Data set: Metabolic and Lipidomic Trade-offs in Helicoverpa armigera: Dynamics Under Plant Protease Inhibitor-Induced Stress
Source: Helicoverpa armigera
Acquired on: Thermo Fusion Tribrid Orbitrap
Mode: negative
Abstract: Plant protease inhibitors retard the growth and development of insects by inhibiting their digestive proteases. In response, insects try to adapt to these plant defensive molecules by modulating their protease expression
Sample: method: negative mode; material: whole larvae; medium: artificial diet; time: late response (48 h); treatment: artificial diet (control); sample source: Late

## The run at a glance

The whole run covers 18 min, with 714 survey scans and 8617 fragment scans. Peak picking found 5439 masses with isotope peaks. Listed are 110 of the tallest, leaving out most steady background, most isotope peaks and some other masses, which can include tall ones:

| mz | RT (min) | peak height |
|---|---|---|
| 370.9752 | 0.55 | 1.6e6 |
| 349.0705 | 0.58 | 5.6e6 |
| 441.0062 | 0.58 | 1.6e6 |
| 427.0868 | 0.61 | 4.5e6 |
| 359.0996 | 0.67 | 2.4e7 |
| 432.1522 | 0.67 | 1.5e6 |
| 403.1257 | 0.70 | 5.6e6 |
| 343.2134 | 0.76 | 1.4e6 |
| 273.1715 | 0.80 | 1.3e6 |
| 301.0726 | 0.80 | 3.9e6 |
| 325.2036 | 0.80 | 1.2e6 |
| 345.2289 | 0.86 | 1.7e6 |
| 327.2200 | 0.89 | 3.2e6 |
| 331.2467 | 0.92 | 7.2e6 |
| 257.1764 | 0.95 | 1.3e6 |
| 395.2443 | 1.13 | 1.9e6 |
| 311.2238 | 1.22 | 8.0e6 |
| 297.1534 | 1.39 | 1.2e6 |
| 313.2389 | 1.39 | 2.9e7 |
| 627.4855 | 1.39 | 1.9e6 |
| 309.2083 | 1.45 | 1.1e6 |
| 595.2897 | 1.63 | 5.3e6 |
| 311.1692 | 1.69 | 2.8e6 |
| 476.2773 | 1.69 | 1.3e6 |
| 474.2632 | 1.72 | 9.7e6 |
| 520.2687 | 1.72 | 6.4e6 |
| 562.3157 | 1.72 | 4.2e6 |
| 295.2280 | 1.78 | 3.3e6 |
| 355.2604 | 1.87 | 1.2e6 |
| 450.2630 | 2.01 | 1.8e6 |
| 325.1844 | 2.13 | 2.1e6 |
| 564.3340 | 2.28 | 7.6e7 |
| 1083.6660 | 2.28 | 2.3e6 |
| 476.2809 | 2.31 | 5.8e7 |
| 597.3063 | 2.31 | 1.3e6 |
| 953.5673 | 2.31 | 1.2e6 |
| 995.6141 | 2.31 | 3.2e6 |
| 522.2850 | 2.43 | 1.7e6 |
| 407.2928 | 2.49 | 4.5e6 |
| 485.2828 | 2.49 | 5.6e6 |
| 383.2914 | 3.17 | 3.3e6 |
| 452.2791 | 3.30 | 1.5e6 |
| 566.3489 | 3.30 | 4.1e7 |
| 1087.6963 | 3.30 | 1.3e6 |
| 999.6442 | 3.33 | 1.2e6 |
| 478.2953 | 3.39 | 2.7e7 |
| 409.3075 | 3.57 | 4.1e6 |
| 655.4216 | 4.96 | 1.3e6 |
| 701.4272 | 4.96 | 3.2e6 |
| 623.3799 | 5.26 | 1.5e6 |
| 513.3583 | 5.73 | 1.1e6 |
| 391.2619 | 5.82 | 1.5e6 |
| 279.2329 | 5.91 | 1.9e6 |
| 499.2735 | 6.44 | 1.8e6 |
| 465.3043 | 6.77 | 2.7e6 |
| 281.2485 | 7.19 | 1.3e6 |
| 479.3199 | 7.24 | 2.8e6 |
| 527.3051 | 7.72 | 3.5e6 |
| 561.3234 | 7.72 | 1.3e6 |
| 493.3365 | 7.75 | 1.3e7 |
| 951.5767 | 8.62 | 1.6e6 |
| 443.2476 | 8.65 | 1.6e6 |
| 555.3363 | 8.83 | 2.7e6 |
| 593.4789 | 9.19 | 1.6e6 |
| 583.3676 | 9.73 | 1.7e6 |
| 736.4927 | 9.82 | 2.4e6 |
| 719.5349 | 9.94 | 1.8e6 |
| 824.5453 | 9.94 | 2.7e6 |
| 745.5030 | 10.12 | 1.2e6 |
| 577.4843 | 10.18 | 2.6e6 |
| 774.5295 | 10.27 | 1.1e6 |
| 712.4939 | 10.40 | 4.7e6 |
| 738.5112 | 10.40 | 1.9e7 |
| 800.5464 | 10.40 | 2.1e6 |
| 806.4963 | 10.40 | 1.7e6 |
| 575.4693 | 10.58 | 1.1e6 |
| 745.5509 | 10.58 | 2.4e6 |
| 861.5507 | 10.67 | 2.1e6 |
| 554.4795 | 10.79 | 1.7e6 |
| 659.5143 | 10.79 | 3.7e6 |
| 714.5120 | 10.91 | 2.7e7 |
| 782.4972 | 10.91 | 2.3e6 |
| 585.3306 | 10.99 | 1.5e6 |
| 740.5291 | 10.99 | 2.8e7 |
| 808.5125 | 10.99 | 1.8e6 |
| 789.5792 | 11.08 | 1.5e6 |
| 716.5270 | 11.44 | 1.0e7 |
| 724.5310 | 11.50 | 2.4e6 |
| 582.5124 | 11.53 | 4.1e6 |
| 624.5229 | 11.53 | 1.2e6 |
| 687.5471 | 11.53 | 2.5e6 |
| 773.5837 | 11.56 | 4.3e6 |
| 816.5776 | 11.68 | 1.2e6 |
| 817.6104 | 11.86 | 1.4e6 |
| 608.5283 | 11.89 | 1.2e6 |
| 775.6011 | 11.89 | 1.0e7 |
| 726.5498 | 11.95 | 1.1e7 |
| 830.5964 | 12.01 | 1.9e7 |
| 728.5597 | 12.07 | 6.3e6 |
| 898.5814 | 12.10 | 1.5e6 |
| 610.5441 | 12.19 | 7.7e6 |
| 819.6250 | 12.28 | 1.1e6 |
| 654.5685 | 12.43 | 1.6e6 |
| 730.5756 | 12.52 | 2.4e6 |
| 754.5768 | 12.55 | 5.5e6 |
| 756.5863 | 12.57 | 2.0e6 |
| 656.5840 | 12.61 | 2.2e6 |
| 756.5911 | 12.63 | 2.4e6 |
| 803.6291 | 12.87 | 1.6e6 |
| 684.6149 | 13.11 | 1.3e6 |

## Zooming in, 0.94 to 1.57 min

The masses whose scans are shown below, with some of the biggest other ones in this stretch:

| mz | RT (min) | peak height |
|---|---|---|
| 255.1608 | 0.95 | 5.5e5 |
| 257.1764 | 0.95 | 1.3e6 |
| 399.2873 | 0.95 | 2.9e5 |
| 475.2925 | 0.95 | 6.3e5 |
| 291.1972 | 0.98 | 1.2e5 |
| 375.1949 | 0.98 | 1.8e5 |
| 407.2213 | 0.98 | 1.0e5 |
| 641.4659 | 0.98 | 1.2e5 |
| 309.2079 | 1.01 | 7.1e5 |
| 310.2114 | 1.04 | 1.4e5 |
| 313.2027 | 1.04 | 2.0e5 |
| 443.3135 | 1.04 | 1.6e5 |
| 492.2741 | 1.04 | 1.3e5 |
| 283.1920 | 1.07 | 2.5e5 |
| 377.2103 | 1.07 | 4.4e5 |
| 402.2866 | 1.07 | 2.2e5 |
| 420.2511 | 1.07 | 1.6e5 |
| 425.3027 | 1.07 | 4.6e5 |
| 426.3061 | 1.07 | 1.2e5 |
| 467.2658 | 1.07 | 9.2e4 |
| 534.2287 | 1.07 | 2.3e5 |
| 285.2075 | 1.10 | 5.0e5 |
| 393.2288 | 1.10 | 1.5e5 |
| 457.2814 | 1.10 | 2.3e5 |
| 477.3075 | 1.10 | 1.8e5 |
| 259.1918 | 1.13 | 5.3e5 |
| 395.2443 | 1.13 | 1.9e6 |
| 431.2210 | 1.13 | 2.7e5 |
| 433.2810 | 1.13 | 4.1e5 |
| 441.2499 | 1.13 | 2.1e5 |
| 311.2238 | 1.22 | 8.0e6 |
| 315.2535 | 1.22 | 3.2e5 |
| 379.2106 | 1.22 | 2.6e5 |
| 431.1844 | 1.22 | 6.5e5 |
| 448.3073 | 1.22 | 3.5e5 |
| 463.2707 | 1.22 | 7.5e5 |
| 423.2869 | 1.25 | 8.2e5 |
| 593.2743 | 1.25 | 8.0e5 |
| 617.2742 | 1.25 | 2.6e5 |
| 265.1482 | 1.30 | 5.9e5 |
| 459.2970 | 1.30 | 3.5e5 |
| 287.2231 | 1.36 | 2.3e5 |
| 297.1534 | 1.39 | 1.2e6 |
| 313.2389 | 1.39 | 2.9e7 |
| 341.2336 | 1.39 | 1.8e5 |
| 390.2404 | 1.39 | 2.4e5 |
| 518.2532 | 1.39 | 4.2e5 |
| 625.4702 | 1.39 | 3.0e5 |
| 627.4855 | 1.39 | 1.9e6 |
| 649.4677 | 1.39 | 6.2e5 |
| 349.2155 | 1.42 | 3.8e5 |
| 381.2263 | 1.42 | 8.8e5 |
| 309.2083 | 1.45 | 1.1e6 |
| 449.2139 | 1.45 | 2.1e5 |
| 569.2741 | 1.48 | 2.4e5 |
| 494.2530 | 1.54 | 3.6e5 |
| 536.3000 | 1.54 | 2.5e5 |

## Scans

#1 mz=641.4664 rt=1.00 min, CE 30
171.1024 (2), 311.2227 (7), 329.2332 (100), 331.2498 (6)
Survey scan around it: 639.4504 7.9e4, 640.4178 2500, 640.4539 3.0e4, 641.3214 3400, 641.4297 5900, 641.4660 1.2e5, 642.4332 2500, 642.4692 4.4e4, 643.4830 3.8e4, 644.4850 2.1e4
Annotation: Best ion formula, uncertain: C36H65O9-.
Peak formulas, by exact mass:
  311.2227 C18H31O4-
  329.2332 C18H33O5-
  331.2498 C18H35O5-

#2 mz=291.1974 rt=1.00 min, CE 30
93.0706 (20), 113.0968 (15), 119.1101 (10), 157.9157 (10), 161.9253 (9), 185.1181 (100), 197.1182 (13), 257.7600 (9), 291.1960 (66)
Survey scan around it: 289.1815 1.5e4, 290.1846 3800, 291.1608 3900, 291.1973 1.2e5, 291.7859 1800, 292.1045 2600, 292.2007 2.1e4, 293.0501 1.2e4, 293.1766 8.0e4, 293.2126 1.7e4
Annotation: Best ion formula, uncertain: C18H27O3-.
Peak formulas, by exact mass:
  93.0706 C7H9-
  113.0968 C7H13O-
  185.1181 C10H17O3-
  197.1182 C11H17O3- (loss of C7H10)
  291.1960 precursor

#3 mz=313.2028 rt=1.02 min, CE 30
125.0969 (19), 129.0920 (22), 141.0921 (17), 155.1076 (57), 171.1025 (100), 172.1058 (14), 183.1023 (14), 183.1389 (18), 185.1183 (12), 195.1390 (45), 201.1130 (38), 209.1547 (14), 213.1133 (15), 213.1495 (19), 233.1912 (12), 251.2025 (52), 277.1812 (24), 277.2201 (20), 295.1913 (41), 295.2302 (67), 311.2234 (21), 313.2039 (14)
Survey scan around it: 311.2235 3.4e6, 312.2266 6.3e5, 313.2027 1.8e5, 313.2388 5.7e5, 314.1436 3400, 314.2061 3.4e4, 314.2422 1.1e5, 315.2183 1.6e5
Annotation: Ion C17H29O5-, likely [M-H]- of C17H30O5; structure open.
Peak formulas, by exact mass:
  125.0969 C8H13O-
  129.0920 C7H13O2-
  141.0921 C8H13O2-
  155.1076 C9H15O2-
  171.1025 C9H15O3-
  183.1023 C10H15O3-
  183.1389 C11H19O2-
  185.1183 C10H17O3-
  195.1390 C12H19O2-
  201.1130 C10H17O4-
  209.1547 C13H21O2-
  213.1133 C11H17O4-
  213.1495 C12H21O3-
  233.1912 C16H25O- (loss of CH4O4)
  251.2025 C16H27O2- (loss of CH2O3)
  277.1812 C17H25O3- (loss of 2 H2O)
  295.1913 C17H27O4- (loss of H2O)
  313.2039 precursor

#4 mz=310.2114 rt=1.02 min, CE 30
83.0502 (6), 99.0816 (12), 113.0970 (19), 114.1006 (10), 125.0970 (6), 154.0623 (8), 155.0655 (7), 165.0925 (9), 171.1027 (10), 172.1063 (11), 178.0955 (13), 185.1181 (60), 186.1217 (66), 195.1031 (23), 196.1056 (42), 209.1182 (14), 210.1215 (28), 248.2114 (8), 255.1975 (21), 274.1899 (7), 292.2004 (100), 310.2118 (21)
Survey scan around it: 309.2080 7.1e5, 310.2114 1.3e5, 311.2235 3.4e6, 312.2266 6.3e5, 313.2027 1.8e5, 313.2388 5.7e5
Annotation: Ion formula C18H29O4-; adduct and structure open. What was isolated is the M+1 isotope of that ion.

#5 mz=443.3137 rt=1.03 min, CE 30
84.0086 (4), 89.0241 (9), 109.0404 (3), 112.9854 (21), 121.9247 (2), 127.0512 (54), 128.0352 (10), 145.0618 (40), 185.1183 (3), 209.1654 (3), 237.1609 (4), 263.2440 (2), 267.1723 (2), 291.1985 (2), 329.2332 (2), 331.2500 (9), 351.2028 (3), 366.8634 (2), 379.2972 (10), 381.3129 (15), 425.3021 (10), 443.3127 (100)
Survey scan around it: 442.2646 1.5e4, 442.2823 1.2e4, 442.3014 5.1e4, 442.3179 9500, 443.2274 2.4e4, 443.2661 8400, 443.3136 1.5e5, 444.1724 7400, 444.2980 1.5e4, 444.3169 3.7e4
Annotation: Ion C23H43N2O6-, likely [M-H]- of C23H44N2O6; structure open.
Peak formulas, by exact mass:
  84.0086 C3H2NO2-
  89.0241 C3H5O3-
  109.0404 C5H5N2O-
  127.0512 C5H7N2O2-
  128.0352 C5H6NO3-
  145.0618 C5H9N2O3-
  185.1183 C10H17O3-
  209.1654 C12H21N2O-
  237.1609 C13H21N2O2-
  329.2332 C18H33O5-
  331.2500 C18H35O5-
  379.2972 C22H39N2O3- (loss of CH2O2 + H2O)
  381.3129 C22H41N2O3- (loss of CH2O3)
  425.3021 C23H41N2O5- (loss of H2O)
  443.3127 precursor
Candidates for C23H44N2O6 [M-H]-, with the chance of each:
  CCCCCCCCC(O)C(O)CCCCCCCC(=O)NC(CCC(N)=O)C(=O)O (in silico), p=0.15
  CCCCCCCC(O)C(O)CCCCCCCCC(=O)NC(CCC(N)=O)C(=O)O (in silico), p=0.04
  NC(=O)CCC(NC(=O)CCCCCCCCC(O)CCCCCCCCO)C(=O)O (in silico), p=0.03
  something else, p=0.78

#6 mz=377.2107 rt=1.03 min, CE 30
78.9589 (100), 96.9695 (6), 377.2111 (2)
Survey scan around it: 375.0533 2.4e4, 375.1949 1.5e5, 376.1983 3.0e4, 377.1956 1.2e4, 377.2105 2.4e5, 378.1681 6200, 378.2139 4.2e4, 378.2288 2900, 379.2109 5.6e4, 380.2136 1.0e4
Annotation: Ion C18H34O6P-, likely [M-H]- of C18H35O6P; structure open.
Peak formulas, by exact mass:
  78.9589 O3P-
  96.9695 H2O4P-
  377.2111 precursor
Candidates for C18H35O6P [M-H]-, with the chance of each:
  12-phosphonooxy-(9E)-octadecenoate, CCCCCCC(CC=CCCCCCCCC(=O)O)OP(=O)(O)O, p=0.10
  phosphono (Z,12R)-12-hydroxyoctadec-9-enoate, CCCCCCC(O)CC=CCCCCCCCC(=O)OP(=O)(O)O, p=0.09
  something else, p=0.81

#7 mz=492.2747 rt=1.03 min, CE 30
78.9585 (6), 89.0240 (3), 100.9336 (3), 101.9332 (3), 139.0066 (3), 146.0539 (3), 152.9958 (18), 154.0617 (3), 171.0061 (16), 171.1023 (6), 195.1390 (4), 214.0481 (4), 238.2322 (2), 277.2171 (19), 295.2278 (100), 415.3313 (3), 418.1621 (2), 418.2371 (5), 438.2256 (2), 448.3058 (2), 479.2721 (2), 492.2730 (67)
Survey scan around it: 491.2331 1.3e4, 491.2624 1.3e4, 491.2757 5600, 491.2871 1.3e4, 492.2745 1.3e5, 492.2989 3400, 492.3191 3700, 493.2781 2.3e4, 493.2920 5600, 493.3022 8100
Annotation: Tentatively the lipid LPE 18:2;O (C23H44NO8P, [M-H]-).
Peak formulas, by exact mass:
  78.9585 O3P-
  152.9958 C3H6O5P-
  171.0061 C3H8O6P-
  171.1023 C9H15O3-
  214.0481 C5H13NO6P-
  277.2171 C18H29O2-
  295.2278 C18H31O3-
  418.2371 C20H37NO6P- (loss of C3H6O2)
  492.2730 precursor

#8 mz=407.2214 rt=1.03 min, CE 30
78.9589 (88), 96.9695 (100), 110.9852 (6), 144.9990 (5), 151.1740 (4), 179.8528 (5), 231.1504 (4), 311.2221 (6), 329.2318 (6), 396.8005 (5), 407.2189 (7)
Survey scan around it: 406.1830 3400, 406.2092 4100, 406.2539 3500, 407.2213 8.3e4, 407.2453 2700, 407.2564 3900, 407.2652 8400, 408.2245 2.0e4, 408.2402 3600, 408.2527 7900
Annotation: Ion C19H36O7P-, likely [M-H]- of C19H37O7P; structure open.
Peak formulas, by exact mass:
  78.9589 O3P-
  96.9695 H2O4P-
  110.9852 CH4O4P-
  311.2221 C18H31O4- (loss of CH5O3P)
  407.2189 precursor

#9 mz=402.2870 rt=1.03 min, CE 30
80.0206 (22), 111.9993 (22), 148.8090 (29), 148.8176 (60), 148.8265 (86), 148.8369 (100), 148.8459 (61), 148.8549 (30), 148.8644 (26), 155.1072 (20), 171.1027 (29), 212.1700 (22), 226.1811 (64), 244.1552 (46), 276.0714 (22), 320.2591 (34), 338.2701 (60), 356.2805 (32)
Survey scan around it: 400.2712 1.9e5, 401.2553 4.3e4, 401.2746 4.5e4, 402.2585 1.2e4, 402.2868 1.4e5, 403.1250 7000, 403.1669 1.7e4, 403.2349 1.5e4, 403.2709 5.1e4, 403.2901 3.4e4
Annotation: Best ion formula, uncertain: C21H40NO6-. Much of the strong signal is not assigned to this ion.

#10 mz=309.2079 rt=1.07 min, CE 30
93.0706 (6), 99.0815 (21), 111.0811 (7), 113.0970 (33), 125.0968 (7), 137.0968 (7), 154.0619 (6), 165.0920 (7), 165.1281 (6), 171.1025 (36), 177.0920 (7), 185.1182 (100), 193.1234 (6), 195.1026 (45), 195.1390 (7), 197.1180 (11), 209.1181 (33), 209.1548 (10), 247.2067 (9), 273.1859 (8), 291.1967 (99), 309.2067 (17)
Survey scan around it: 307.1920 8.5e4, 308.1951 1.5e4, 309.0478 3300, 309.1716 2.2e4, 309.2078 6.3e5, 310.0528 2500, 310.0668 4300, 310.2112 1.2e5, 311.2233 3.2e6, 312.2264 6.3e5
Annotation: Ion formula C18H29O4-; adduct and structure open.
Peak formulas, by exact mass:
  93.0706 C7H9-
  99.0815 C6H11O-
  111.0811 C7H11O-
  113.0970 C7H13O-
  125.0968 C8H13O-
  137.0968 C9H13O-
  165.0920 C10H13O2-
  165.1281 C11H17O-
  171.1025 C9H15O3-
  177.0920 C11H13O2-
  185.1182 C10H17O3-
  193.1234 C12H17O2-
  195.1026 C11H15O3-
  195.1390 C12H19O2-
  197.1180 C11H17O3-
  209.1181 C12H17O3-
  209.1548 C13H21O2-
  247.2067 C17H27O- (loss of CH2O3)
  273.1859 C18H25O2- (loss of 2 H2O)
  291.1967 C18H27O3- (loss of H2O)
  309.2067 precursor

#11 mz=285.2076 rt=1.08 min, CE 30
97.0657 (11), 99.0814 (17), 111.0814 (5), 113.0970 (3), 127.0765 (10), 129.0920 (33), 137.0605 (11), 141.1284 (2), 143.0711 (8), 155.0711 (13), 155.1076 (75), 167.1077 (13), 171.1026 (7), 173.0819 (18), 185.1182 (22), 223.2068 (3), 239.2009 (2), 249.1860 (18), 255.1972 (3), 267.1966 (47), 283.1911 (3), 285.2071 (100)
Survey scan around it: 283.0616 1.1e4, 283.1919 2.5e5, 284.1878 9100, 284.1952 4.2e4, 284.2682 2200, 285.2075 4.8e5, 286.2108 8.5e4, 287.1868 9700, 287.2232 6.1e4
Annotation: Tentatively the lipid FA 16:1;O2 (C16H30O4, [M-H]-).
Peak formulas, by exact mass:
  97.0657 C6H9O-
  99.0814 C6H11O-
  111.0814 C7H11O-
  127.0765 C7H11O2-
  129.0920 C7H13O2-
  137.0605 C8H9O2-
  143.0711 C7H11O3-
  155.0711 C8H11O3-
  155.1076 C9H15O2-
  167.1077 C10H15O2-
  171.1026 C9H15O3-
  173.0819 C8H13O4-
  185.1182 C10H17O3-
  249.1860 C16H25O2- (loss of 2 H2O)
  267.1966 C16H27O3- (loss of H2O)
  285.2071 precursor

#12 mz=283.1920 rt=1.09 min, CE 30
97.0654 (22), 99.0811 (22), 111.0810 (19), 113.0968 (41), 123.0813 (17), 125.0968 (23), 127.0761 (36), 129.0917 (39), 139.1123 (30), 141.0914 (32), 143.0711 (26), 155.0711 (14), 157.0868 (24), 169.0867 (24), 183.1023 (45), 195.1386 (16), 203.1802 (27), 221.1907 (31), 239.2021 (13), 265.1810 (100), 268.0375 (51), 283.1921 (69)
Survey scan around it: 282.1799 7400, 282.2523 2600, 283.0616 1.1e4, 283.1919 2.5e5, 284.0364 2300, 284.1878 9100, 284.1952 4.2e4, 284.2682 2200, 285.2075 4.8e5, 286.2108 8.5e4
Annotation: Ion C16H27O4-, likely [M-H]- of C16H28O4; structure open.
Peak formulas, by exact mass:
  97.0654 C6H9O-
  99.0811 C6H11O-
  111.0810 C7H11O-
  113.0968 C7H13O-
  123.0813 C8H11O-
  125.0968 C8H13O-
  127.0761 C7H11O2-
  129.0917 C7H13O2-
  139.1123 C9H15O-
  141.0914 C8H13O2-
  143.0711 C7H11O3-
  155.0711 C8H11O3-
  157.0868 C8H13O3-
  169.0867 C9H13O3-
  183.1023 C10H15O3-
  195.1386 C12H19O2- (loss of C4H8O2)
  203.1802 C15H23- (loss of CH4O4)
  221.1907 C15H25O- (loss of CH2O3)
  239.2021 C15H27O2- (loss of CO2)
  265.1810 C16H25O3- (loss of H2O)
  283.1921 precursor

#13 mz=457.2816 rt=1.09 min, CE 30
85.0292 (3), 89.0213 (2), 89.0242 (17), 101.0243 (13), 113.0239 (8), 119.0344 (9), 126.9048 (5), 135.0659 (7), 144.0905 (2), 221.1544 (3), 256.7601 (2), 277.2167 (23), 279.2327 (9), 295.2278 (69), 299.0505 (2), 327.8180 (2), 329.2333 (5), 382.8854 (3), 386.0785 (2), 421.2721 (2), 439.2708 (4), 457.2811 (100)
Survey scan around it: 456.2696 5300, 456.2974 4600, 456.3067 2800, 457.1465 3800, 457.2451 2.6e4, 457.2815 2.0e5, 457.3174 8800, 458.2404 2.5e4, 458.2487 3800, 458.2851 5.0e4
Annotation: Ion C24H41O8-, likely [M-H]- of C24H42O8; structure open.
Peak formulas, by exact mass:
  89.0242 C3H5O3-
  101.0243 C4H5O3-
  113.0239 C5H5O3-
  119.0344 C4H7O4-
  135.0659 C5H11O4-
  277.2167 C18H29O2-
  279.2327 C18H31O2-
  295.2278 C18H31O3-
  329.2333 C18H33O5-
  439.2708 C24H39O7- (loss of H2O)
  457.2811 precursor
Candidates for C24H42O8 [M-H]-, with the chance of each:
  O=C(O)CCCCCCCC=CCC=CCCCCCOC1OC(CO)C(O)C(O)C1O, p=0.19
  CC(CCCC=CCC=CCCCCCCCC(=O)O)OC1OC(CO)C(O)C(O)C1O (in silico), p=0.04
  CCCCCC(C=CC=CCCCCCCCC(=O)O)OC1OC(CO)C(O)C(O)C1O (in silico), p=0.03
  something else, p=0.74

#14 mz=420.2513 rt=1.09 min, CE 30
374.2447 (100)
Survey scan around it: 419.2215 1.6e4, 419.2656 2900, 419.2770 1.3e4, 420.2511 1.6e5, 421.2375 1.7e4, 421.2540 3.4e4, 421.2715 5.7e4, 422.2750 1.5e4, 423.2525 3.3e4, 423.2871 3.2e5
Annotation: Ion formula C22H34N3O5-; adduct and structure open.
Peak formulas, by exact mass:
  374.2447 C21H32N3O3- (loss of CH2O2)

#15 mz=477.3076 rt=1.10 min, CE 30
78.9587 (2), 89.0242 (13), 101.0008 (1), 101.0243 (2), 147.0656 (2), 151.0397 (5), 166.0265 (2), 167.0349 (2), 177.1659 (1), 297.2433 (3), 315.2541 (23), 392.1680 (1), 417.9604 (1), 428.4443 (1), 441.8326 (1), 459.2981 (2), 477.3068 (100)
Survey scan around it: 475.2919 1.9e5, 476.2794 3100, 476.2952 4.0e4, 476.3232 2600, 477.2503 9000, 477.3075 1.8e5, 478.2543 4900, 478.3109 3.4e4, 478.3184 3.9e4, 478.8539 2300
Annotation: Ion C24H45O9-, likely [M-H]- of C24H46O9; structure open.
Peak formulas, by exact mass:
  89.0242 C3H5O3-
  101.0243 C4H5O3-
  147.0656 C6H11O4-
  151.0397 C8H7O3-
  167.0349 C8H7O4-
  177.1659 C13H21-
  297.2433 C18H33O3-
  315.2541 C18H35O4-
  459.2981 C24H43O8- (loss of H2O)
  477.3068 precursor
Candidates for C24H46O9 [M-H]-, with the chance of each:
  CC(C(=O)O)C(CCCCCCCCCCCC(C)(C)O)OC1OC(CO)C(O)C(O)C1O, p=0.06
  CCCCCCCCC(O)C(CCCCCCCC(=O)O)OC1OC(CO)C(O)C(O)C1O (in silico), p=0.03
  CCCCCCCCC(OC1OC(CO)C(O)C(O)C1O)C(O)CCCCCCCC(=O)O (in silico), p=0.03
  something else, p=0.88

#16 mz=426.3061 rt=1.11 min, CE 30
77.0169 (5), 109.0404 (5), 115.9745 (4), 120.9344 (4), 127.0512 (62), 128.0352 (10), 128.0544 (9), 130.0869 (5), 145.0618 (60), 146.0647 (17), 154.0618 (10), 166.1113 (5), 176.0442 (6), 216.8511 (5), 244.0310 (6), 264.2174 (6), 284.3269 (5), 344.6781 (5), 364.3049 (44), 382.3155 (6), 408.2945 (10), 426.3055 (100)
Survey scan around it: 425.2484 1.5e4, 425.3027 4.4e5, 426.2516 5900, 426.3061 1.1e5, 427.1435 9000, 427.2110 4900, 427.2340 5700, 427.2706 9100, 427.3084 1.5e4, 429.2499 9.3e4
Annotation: Ion C23H41N2O5-, likely [M-H]- of C23H42N2O5; structure open. Likely class: Carboxylic acids and derivatives. What was isolated is the M+1 isotope of that ion.

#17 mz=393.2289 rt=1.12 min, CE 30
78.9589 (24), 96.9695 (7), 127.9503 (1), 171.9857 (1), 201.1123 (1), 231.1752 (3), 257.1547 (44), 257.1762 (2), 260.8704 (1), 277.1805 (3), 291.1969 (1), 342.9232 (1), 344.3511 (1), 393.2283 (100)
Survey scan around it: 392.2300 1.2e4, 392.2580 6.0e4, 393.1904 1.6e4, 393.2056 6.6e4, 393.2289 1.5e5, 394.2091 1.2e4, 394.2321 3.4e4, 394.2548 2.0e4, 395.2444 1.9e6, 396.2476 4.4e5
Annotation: Best ion formula, uncertain: C22H33O6-.
Peak formulas, by exact mass:
  231.1752 C16H23O-
  257.1547 C17H21O2-
  257.1762 C14H25O4-
  277.1805 C17H25O3-
  393.2283 precursor

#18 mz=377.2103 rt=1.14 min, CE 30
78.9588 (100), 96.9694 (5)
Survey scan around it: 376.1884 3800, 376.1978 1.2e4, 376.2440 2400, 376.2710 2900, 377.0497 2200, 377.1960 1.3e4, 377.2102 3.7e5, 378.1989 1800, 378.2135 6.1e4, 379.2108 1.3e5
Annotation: Ion C18H34O6P-, likely [M-H]- of C18H35O6P; structure open.
Peak formulas, by exact mass:
  78.9588 O3P-
  96.9694 H2O4P-
Candidates for C18H35O6P [M-H]-, with the chance of each:
  12-phosphonooxy-(9E)-octadecenoate, CCCCCCC(CC=CCCCCCCCC(=O)O)OP(=O)(O)O, p=0.10
  phosphono (Z,12R)-12-hydroxyoctadec-9-enoate, CCCCCCC(O)CC=CCCCCCCCC(=O)OP(=O)(O)O, p=0.09
  something else, p=0.81

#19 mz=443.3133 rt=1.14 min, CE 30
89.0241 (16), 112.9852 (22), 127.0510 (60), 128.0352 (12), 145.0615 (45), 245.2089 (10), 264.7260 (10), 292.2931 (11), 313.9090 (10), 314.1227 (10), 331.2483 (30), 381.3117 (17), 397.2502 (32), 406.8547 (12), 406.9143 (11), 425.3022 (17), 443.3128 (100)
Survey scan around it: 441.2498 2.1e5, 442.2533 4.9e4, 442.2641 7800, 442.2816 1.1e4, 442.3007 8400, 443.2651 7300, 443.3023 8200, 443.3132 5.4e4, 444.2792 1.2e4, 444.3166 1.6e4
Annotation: Ion C23H43N2O6-, likely [M-H]- of C23H44N2O6; structure open.
Peak formulas, by exact mass:
  89.0241 C3H5O3-
  127.0510 C5H7N2O2-
  128.0352 C5H6NO3-
  145.0615 C5H9N2O3-
  331.2483 C18H35O5-
  381.3117 C22H41N2O3- (loss of CH2O3)
  425.3022 C23H41N2O5- (loss of H2O)
  443.3128 precursor
Candidates for C23H44N2O6 [M-H]-, with the chance of each:
  CCCCCCCCC(O)C(O)CCCCCCCC(=O)NC(CCC(N)=O)C(=O)O (in silico), p=0.15
  CCCCCCCC(O)C(O)CCCCCCCCC(=O)NC(CCC(N)=O)C(=O)O (in silico), p=0.04
  NC(=O)CCC(NC(=O)CCCCCCCCC(O)CCCCCCCCO)C(=O)O (in silico), p=0.03
  something else, p=0.78

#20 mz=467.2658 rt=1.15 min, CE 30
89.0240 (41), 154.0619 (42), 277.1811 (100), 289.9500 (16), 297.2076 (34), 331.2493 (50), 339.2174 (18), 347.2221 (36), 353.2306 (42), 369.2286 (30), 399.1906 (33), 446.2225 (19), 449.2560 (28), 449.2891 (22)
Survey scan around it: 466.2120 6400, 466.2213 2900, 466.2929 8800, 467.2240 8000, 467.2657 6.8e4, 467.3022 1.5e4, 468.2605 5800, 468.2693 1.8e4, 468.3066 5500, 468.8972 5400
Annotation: Best ion formula, uncertain: C25H39O8-. This scan alone may not settle the call.
Peak formulas, by exact mass:
  89.0240 C3H5O3-
  277.1811 C17H25O3-
  297.2076 C17H29O4-
  331.2493 C18H35O5-
  339.2174 C19H31O5-
  347.2221 C21H31O4-
  369.2286 C20H33O6- (loss of C5H6O2)
  449.2560 C25H37O7- (loss of H2O)

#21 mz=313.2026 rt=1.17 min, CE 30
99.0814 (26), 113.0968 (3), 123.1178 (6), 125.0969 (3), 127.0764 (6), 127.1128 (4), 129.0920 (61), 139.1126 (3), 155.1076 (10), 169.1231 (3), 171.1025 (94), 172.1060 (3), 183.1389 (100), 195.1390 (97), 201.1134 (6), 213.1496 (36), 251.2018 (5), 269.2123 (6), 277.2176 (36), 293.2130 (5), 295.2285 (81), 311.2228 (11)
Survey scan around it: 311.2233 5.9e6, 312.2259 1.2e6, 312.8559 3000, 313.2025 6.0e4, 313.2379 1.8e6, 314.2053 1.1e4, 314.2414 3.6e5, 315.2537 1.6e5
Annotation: Ion formula C17H29O5-; adduct and structure open.
Peak formulas, by exact mass:
  99.0814 C6H11O-
  123.1178 C9H15-
  127.0764 C7H11O2-
  127.1128 C8H15O-
  129.0920 C7H13O2-
  155.1076 C9H15O2-
  171.1025 C9H15O3-
  183.1389 C11H19O2-
  195.1390 C12H19O2-
  201.1134 C10H17O4-
  213.1496 C12H21O3-
  251.2018 C16H27O2- (loss of CH2O3)
  269.2123 C16H29O3- (loss of CO2)

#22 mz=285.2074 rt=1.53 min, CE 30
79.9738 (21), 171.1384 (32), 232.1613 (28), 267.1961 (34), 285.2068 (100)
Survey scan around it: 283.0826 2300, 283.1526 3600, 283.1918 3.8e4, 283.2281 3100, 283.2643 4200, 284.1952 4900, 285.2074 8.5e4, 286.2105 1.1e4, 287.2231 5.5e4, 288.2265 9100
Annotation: Ion formula C16H29O4-; adduct and structure open.
Peak formulas, by exact mass:
  171.1384 C10H19O2-
  267.1961 C16H27O3- (loss of H2O)
  285.2068 precursor
Candidates for C16H30O4 [M-H]-, with the chance of each:
  16-hydroxy-8-oxohexadecanoic acid, O=C(O)CCCCCCC(=O)CCCCCCCCO, p=0.14
  something else, p=0.86

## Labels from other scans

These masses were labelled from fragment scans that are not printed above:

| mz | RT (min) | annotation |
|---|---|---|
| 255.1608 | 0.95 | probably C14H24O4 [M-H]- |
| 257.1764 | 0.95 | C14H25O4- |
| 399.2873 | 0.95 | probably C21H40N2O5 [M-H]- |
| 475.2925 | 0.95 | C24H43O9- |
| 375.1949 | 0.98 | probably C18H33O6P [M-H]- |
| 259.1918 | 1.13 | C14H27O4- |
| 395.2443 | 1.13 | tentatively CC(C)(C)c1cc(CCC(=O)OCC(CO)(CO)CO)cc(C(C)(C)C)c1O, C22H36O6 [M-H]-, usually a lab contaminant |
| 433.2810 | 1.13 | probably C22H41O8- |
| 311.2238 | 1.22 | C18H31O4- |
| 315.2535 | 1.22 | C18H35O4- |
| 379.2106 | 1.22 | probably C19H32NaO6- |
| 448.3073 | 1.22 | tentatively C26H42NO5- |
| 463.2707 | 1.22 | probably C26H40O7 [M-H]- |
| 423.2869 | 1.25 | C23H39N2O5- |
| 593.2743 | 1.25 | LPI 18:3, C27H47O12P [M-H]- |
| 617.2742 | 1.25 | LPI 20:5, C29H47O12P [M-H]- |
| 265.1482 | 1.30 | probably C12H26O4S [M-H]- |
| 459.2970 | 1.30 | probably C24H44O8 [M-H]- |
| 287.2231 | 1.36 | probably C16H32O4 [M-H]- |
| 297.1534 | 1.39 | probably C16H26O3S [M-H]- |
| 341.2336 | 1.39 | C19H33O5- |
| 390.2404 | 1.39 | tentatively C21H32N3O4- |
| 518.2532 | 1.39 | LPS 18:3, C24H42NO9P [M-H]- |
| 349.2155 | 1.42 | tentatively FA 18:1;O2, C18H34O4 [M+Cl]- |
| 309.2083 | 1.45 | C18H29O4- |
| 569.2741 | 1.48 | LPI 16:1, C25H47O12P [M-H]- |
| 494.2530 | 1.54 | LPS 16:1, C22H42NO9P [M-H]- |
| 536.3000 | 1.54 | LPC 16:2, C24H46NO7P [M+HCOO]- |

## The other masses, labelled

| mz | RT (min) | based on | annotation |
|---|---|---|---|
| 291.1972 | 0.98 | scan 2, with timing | C18H27O3-, probably an in-source fragment of the molecule that gives 309.2079 (C18H29O4-) |
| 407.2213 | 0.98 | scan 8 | probably C19H37O7P [M-H]- |
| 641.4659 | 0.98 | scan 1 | tentatively C36H65O9- |
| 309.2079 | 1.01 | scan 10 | C18H29O4- |
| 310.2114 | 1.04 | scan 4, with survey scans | probably an isotope peak of 309.2079 |
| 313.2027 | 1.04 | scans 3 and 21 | probably C17H30O5 [M-H]- |
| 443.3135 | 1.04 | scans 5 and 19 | probably C23H44N2O6 [M-H]- |
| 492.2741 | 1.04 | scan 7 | tentatively LPE 18:2;O, C23H44NO8P [M-H]- |
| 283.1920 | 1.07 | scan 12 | probably C16H28O4 [M-H]- |
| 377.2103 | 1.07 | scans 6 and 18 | probably C18H35O6P [M-H]- |
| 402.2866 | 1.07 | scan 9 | tentatively C21H40NO6- (the spectrum may be mixed) |
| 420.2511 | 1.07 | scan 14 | C22H34N3O5- |
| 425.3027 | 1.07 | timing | probably [M-H-H2O]- of the molecule that gives 443.3135 (C23H44N2O6) |
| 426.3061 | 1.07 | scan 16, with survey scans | probably an isotope peak of 425.3027 |
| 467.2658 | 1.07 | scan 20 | tentatively C25H39O8- |
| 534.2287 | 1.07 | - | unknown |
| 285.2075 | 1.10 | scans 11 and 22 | tentatively FA 16:1;O2, C16H30O4 [M-H]- |
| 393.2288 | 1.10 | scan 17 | tentatively C22H33O6- |
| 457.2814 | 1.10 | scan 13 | probably C24H42O8 [M-H]- |
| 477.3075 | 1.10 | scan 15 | probably C24H46O9 [M-H]- |
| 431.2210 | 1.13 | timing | probably [M+Cl]- of the molecule that gives 395.2443 (C22H36O6), usually a lab contaminant |
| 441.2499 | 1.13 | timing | probably [M+HCOO]- of the molecule that gives 395.2443 (C22H36O6), usually a lab contaminant |
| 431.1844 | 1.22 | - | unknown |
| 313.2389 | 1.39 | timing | probably [M-H]- of the molecule that gives 349.2155 (tentatively FA 18:1;O2) |
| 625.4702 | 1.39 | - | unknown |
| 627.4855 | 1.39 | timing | probably [2M-H]- of the molecule that gives 349.2155 (tentatively FA 18:1;O2) |
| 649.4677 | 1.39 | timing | probably [2M+Na-2H]- of the molecule that gives 349.2155 (tentatively FA 18:1;O2) |
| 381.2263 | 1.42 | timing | probably [M-H+HCOONa]- of the molecule that gives 349.2155 (tentatively FA 18:1;O2) |
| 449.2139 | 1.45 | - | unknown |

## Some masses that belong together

- At 1.04 min, 2 masses probably come from one molecule, C23H44N2O6: 443.3135 [M-H]- and 425.3027 [M-H-H2O]-.
- At 1.13 min, 3 masses probably come from one molecule, tentatively CC(C)(C)c1cc(CCC(=O)OCC(CO)(CO)CO)cc(C(C)(C)C)c1O (C22H36O6), usually a lab contaminant: 395.2443 [M-H]-, 441.2499 [M+HCOO]- and 431.2210 [M+Cl]-.
- At 1.42 min, 5 masses probably come from one molecule, tentatively FA 18:1;O2 (C18H34O4): 349.2155 [M+Cl]-, 313.2389 [M-H]-, 381.2263 [M-H+HCOONa]-, 627.4855 [2M-H]- and 649.4677 [2M+Na-2H]-.